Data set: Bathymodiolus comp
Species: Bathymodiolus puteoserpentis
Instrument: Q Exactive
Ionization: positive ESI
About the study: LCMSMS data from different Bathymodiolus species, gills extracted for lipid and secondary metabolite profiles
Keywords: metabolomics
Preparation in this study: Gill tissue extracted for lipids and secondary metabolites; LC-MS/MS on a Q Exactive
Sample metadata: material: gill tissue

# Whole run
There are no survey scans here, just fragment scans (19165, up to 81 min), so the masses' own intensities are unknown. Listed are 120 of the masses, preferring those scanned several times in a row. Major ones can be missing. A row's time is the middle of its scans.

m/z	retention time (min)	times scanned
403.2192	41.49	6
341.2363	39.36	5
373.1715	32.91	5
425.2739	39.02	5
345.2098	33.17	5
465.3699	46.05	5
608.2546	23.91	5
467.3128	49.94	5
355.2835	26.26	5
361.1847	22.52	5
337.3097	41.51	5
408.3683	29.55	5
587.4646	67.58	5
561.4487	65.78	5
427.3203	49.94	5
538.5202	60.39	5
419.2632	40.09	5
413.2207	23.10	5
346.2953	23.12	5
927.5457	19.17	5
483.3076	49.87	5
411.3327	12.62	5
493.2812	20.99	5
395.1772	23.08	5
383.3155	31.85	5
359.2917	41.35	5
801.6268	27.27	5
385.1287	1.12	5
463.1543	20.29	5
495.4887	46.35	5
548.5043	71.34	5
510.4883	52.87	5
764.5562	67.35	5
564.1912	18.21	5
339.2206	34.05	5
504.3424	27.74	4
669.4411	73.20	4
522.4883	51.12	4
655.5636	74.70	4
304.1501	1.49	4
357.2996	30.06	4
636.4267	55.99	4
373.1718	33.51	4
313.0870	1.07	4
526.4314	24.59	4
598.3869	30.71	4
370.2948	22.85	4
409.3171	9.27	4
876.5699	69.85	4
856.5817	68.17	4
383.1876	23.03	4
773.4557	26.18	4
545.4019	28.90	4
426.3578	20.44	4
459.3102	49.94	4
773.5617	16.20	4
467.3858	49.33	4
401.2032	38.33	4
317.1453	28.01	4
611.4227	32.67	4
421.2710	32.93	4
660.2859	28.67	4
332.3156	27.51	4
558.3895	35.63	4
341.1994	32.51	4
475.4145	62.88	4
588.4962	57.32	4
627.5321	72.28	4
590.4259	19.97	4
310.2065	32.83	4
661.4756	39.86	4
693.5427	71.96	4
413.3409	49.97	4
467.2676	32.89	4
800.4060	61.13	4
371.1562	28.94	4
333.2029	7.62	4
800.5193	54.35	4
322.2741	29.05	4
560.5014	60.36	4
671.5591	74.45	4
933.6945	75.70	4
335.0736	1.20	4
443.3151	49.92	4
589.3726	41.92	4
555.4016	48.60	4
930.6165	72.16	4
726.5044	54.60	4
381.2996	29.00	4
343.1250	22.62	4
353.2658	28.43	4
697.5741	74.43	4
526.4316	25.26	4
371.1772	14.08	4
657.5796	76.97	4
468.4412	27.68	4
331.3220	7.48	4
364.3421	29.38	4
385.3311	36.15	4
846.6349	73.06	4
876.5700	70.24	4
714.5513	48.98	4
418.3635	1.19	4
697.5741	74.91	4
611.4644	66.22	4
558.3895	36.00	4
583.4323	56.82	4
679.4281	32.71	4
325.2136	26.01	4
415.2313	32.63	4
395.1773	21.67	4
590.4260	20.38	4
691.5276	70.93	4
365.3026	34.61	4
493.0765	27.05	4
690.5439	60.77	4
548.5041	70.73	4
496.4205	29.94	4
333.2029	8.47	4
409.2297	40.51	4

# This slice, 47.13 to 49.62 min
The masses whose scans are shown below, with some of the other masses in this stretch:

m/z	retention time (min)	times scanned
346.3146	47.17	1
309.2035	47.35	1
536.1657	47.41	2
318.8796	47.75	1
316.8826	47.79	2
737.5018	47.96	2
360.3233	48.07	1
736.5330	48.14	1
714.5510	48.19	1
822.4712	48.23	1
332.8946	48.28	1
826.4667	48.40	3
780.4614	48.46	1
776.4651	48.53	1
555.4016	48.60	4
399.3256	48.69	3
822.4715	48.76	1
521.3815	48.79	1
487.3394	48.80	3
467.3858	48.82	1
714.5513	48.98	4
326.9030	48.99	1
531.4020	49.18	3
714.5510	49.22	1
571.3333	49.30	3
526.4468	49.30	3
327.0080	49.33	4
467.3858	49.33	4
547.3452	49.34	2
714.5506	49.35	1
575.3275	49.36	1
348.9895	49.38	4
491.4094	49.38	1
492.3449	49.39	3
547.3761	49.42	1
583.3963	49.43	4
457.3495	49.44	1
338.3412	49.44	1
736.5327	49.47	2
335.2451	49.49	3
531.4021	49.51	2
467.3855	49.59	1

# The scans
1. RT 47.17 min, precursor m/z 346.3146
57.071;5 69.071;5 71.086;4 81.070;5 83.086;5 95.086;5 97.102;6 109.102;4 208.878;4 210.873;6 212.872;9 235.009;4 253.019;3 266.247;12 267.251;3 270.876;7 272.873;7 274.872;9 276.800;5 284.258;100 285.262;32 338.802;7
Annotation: By mass alone: 97.102 C7H13+, 95.086 C7H11+. No formula scored well. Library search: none.

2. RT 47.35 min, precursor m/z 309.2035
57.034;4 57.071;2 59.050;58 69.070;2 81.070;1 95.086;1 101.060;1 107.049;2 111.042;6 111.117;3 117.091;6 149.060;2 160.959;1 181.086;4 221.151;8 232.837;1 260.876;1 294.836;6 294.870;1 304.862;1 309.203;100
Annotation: Tentatively 2,2,4-Trimethyl-1,3-pentadienol diisobutyrate, CC(C)C(=O)OCC(C)(C)C(OC(=O)C(C)C)C(C)C or a related isomer (C16H30O4, [M+Na]+). Estimated probability 0.61.
Annotated peaks:
- 57.034 = C3H5O+
- 59.050 = C3H7O+
- 107.049 = C7H7O+
- 111.042 = C4H8NaO2+
- 111.117 = C8H15+
- 117.091 = C6H13O2+
- 221.151 = C12H22NaO2+ (loss of C4H8O2)
- 309.203 = precursor
Structure candidates for C16H30O4 [M+Na]+, most likely first:
- 2,2,4-Trimethyl-1,3-pentadienol diisobutyrate, CC(C)C(=O)OCC(C)(C)C(OC(=O)C(C)C)C(C)C (0.30)
- none of these (0.70)

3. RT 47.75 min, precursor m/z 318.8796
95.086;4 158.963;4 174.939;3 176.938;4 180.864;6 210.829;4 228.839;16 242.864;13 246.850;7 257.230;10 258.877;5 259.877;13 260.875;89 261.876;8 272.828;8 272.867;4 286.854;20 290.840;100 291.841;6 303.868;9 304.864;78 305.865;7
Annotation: Likely inorganic or metal-containing ion. Estimated probability 0.80.

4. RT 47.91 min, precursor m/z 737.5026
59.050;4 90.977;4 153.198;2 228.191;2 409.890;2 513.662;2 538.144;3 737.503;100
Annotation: Best ion formula, uncertain: C36H74NaO13+. This ion alone may not settle the call.

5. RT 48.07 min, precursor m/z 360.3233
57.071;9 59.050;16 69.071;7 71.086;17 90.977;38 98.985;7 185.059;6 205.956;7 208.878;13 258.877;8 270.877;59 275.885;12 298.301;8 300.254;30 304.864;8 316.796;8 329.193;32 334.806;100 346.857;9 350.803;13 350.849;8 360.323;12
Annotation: Composition C22H43NNaO+; not identified further. This ion alone may not settle the call.

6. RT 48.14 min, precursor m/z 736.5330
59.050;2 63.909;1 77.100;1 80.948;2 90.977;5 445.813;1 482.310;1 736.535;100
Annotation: Composition C40H75NNaO9+; not identified further. This ion alone may not settle the call.

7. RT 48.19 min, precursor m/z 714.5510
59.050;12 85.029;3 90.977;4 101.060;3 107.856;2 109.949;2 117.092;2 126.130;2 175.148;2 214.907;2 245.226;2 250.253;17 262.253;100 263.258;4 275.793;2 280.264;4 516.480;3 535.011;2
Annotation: Probably HexCer 34:2;O3, C40H75NO9, as [M+H]+. Estimated probability 0.72.
Annotated peaks:
- 59.050 = C3H7O+
- 262.253 = C18H32N+
- 280.264 = C18H34NO+

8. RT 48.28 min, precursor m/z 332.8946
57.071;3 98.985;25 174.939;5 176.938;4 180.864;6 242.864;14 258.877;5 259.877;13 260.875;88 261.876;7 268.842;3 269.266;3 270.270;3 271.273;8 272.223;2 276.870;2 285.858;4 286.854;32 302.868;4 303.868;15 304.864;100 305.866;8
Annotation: Likely inorganic or metal-containing ion. Estimated probability 0.80.

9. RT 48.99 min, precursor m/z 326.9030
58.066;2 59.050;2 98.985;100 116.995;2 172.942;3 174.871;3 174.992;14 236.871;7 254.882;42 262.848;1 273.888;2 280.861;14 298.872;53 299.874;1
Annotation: Likely inorganic or metal-containing ion. Estimated probability 0.80.

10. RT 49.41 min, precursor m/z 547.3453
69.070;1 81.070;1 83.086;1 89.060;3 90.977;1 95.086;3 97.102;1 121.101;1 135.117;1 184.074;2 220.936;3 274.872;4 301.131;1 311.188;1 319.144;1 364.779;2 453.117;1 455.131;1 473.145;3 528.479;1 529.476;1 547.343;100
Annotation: By mass alone: 135.117 C10H15+, 97.102 C7H13+, 95.086 C7H11+, 89.060 C4H9O2+, 83.086 C6H11+, 81.070 C6H9+, 69.070 C5H9+. No formula scored well. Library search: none.

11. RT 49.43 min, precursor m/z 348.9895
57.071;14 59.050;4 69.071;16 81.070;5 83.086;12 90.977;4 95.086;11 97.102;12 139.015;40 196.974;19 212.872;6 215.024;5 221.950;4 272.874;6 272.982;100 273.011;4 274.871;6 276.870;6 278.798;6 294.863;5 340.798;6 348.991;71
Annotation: Likely Tris(1-chloro-2-propyl)phosphate, CC(CCl)OP(=O)(OC(C)CCl)OC(C)CCl or a close isomer (C9H18Cl3O4P, [M+Na]+). Estimated probability 0.76.
Annotated peaks:
- 57.071 = C4H9+
- 69.071 = C5H9+
- 81.070 = C6H9+
- 83.086 = C6H11+
- 95.086 = C7H11+
- 97.102 = C7H13+
- 272.982 = C6H13Cl2NaO4P+ (loss of C3H5Cl)
- 348.991 = precursor
Structure candidates for C9H18Cl3O4P [M+Na]+, most likely first:
- Tris(1-chloro-2-propyl)phosphate, CC(CCl)OP(=O)(OC(C)CCl)OC(C)CCl (0.29)
- Tris(3-chloropropyl) phosphate, O=P(OCCCCl)(OCCCCl)OCCCCl (0.05)
- bis(1-chloropropan-2-yl) 2-chloropropyl phosphate, CC(Cl)COP(=O)(OC(C)CCl)OC(C)CCl (0.04)
- Tris(2-chloropropyl) phosphate, CC(Cl)COP(=O)(OCC(C)Cl)OCC(C)Cl (0.03)
- none of these (0.59)

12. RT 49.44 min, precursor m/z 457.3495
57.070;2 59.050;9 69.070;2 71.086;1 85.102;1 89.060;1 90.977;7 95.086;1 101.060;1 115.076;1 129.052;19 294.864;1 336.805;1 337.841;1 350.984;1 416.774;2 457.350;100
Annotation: By mass alone: 115.076 C6H11O2+, 101.060 C5H9O2+, 95.086 C7H11+, 89.060 C4H9O2+, 85.102 C6H13+, 69.070 C5H9+, 57.070 C4H9+. No formula scored well. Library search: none.

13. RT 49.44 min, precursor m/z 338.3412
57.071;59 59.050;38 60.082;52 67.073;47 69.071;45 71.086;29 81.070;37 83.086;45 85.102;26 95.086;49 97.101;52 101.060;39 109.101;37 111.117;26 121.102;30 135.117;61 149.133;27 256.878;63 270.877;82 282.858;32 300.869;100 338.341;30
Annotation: Composition C22H44NO+; not identified further. Estimated probability 0.99.
Annotated peaks:
- 57.071 = C4H9+
- 59.050 = C3H7O+
- 60.082 = C3H10N+
- 69.071 = C5H9+
- 71.086 = C5H11+
- 81.070 = C6H9+
- 83.086 = C6H11+
- 85.102 = C6H13+
- 95.086 = C7H11+
- 97.101 = C7H13+
- 109.101 = C8H13+
- 111.117 = C8H15+
- 121.102 = C9H13+
- 135.117 = C10H15+
- 149.133 = C11H17+
- 338.341 = precursor

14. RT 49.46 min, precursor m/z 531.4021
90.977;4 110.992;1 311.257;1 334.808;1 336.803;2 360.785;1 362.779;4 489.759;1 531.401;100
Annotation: Composition C31H56NaO5+; not identified further. A better scan would help confirm this.

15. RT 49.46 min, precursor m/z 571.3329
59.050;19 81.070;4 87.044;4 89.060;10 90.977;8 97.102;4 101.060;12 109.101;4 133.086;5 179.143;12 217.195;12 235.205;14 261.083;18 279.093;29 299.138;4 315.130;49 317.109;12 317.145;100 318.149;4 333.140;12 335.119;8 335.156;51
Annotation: By mass alone: 133.086 C6H13O3+, 101.060 C5H9O2+, 89.060 C4H9O2+. No formula scored well. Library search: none.

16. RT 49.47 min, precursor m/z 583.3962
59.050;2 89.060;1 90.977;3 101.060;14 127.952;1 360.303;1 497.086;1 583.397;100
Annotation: By mass alone: 101.060 C5H9O2+, 89.060 C4H9O2+. No formula scored well. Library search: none.

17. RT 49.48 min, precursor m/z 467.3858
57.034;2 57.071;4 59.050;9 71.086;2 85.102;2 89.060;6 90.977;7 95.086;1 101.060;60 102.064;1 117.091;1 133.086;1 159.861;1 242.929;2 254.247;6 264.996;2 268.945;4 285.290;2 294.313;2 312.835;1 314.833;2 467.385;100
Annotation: By mass alone: 101.060 C5H9O2+, 89.060 C4H9O2+, 57.071 C4H9+. Formula candidates: C27H51N2O4+ 0.12. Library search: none.

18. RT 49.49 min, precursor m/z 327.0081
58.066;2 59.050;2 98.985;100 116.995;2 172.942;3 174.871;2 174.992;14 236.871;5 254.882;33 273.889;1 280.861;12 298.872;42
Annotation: Best ion formula, uncertain: C9H19Cl3O4P+.

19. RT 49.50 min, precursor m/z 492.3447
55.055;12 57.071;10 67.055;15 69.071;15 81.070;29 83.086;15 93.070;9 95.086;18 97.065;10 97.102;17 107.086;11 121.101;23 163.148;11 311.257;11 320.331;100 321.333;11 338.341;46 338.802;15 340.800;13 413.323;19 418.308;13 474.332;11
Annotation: Composition C25H51NO6P+; not identified further. A better scan would help confirm this.

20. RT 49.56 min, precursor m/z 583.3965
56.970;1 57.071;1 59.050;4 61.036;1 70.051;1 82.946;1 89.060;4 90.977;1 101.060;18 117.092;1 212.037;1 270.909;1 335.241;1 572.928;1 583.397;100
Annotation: By mass alone: 117.092 C6H13O2+, 101.060 C5H9O2+, 89.060 C4H9O2+, 59.050 C3H7O+, 57.071 C4H9+. No formula scored well. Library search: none.

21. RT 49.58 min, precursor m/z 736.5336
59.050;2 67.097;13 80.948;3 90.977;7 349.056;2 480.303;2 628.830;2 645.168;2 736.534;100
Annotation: Composition C40H75NNaO9+; not identified further. This ion alone may not settle the call.

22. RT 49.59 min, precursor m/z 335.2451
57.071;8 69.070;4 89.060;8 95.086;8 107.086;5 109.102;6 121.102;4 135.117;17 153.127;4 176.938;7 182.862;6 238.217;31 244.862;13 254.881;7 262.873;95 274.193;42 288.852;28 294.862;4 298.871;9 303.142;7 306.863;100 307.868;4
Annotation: By mass alone: 135.117 C10H15+, 109.102 C8H13+, 107.086 C8H11+, 95.086 C7H11+, 89.060 C4H9O2+. No formula scored well. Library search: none.

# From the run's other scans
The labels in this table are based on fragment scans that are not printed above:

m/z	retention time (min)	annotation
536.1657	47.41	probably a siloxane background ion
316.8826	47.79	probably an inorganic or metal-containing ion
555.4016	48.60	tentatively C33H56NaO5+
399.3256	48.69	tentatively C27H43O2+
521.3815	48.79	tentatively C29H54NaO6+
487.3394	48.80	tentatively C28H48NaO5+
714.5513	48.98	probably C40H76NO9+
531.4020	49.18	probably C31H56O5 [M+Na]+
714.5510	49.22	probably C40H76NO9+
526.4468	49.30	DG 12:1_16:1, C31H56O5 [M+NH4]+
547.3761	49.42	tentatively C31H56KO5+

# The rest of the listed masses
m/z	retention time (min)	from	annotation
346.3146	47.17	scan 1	unlabelled
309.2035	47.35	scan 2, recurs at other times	tentatively 2,2,4-Trimethyl-1,3-pentadienol diisobutyrate or an isomer, C16H30O4 [M+Na]+, usually a lab contaminant (perhaps background, or a peak's tail)
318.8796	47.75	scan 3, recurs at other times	probably an inorganic or metal-containing ion (perhaps background, or a peak's tail)
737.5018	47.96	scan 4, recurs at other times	tentatively C36H74NaO13+ (perhaps background, or a peak's tail)
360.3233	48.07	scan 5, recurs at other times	probably C22H43NNaO+ (perhaps background, or a peak's tail)
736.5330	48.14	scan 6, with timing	probably [M+Na]+ of the molecule that gives 714.5510 (likely HexCer 34:2;O3)
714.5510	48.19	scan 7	likely HexCer 34:2;O3, C40H75NO9 [M+H]+
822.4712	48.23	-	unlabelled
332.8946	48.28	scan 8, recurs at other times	probably an inorganic or metal-containing ion (perhaps background, or a peak's tail)
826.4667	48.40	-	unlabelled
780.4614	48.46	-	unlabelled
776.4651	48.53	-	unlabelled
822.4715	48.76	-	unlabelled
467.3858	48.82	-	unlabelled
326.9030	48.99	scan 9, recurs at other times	probably an inorganic or metal-containing ion (perhaps background, or a peak's tail)
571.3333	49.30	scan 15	unlabelled
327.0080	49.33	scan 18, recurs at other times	tentatively C9H19Cl3O4P+ (perhaps background, or a peak's tail)
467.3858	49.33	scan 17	unlabelled
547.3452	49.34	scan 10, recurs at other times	unlabelled (perhaps background, or a peak's tail)
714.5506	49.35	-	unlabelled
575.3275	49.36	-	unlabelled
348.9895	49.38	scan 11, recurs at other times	likely Tris(1-chloro-2-propyl)phosphate or an isomer, C9H18Cl3O4P [M+Na]+, usually a lab contaminant (perhaps background, or a peak's tail)
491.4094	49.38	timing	probably [M+H-H2O]+ of the molecule that gives 526.4468 (DG 12:1_16:1)
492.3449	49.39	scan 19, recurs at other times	probably C25H51NO6P+ (perhaps background, or a peak's tail)
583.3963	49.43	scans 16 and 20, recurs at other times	unlabelled (perhaps background, or a peak's tail)
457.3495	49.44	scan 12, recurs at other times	unlabelled (perhaps background, or a peak's tail)
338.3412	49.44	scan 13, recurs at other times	C22H44NO+ (perhaps background, or a peak's tail)
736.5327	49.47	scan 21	probably C40H75NNaO9+
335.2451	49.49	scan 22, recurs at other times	unlabelled (perhaps background, or a peak's tail)
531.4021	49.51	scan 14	probably C31H56NaO5+
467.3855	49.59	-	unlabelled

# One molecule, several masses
- At 48.19 min, 2 masses probably come from one molecule, likely HexCer 34:2;O3 (C40H75NO9): 714.5510 [M+H]+ and 736.5330 [M+Na]+.
- At 49.30 min, 2 masses probably come from one molecule, DG 12:1_16:1 (C31H56O5): 526.4468 [M+NH4]+ and 491.4094 [M+H-H2O]+.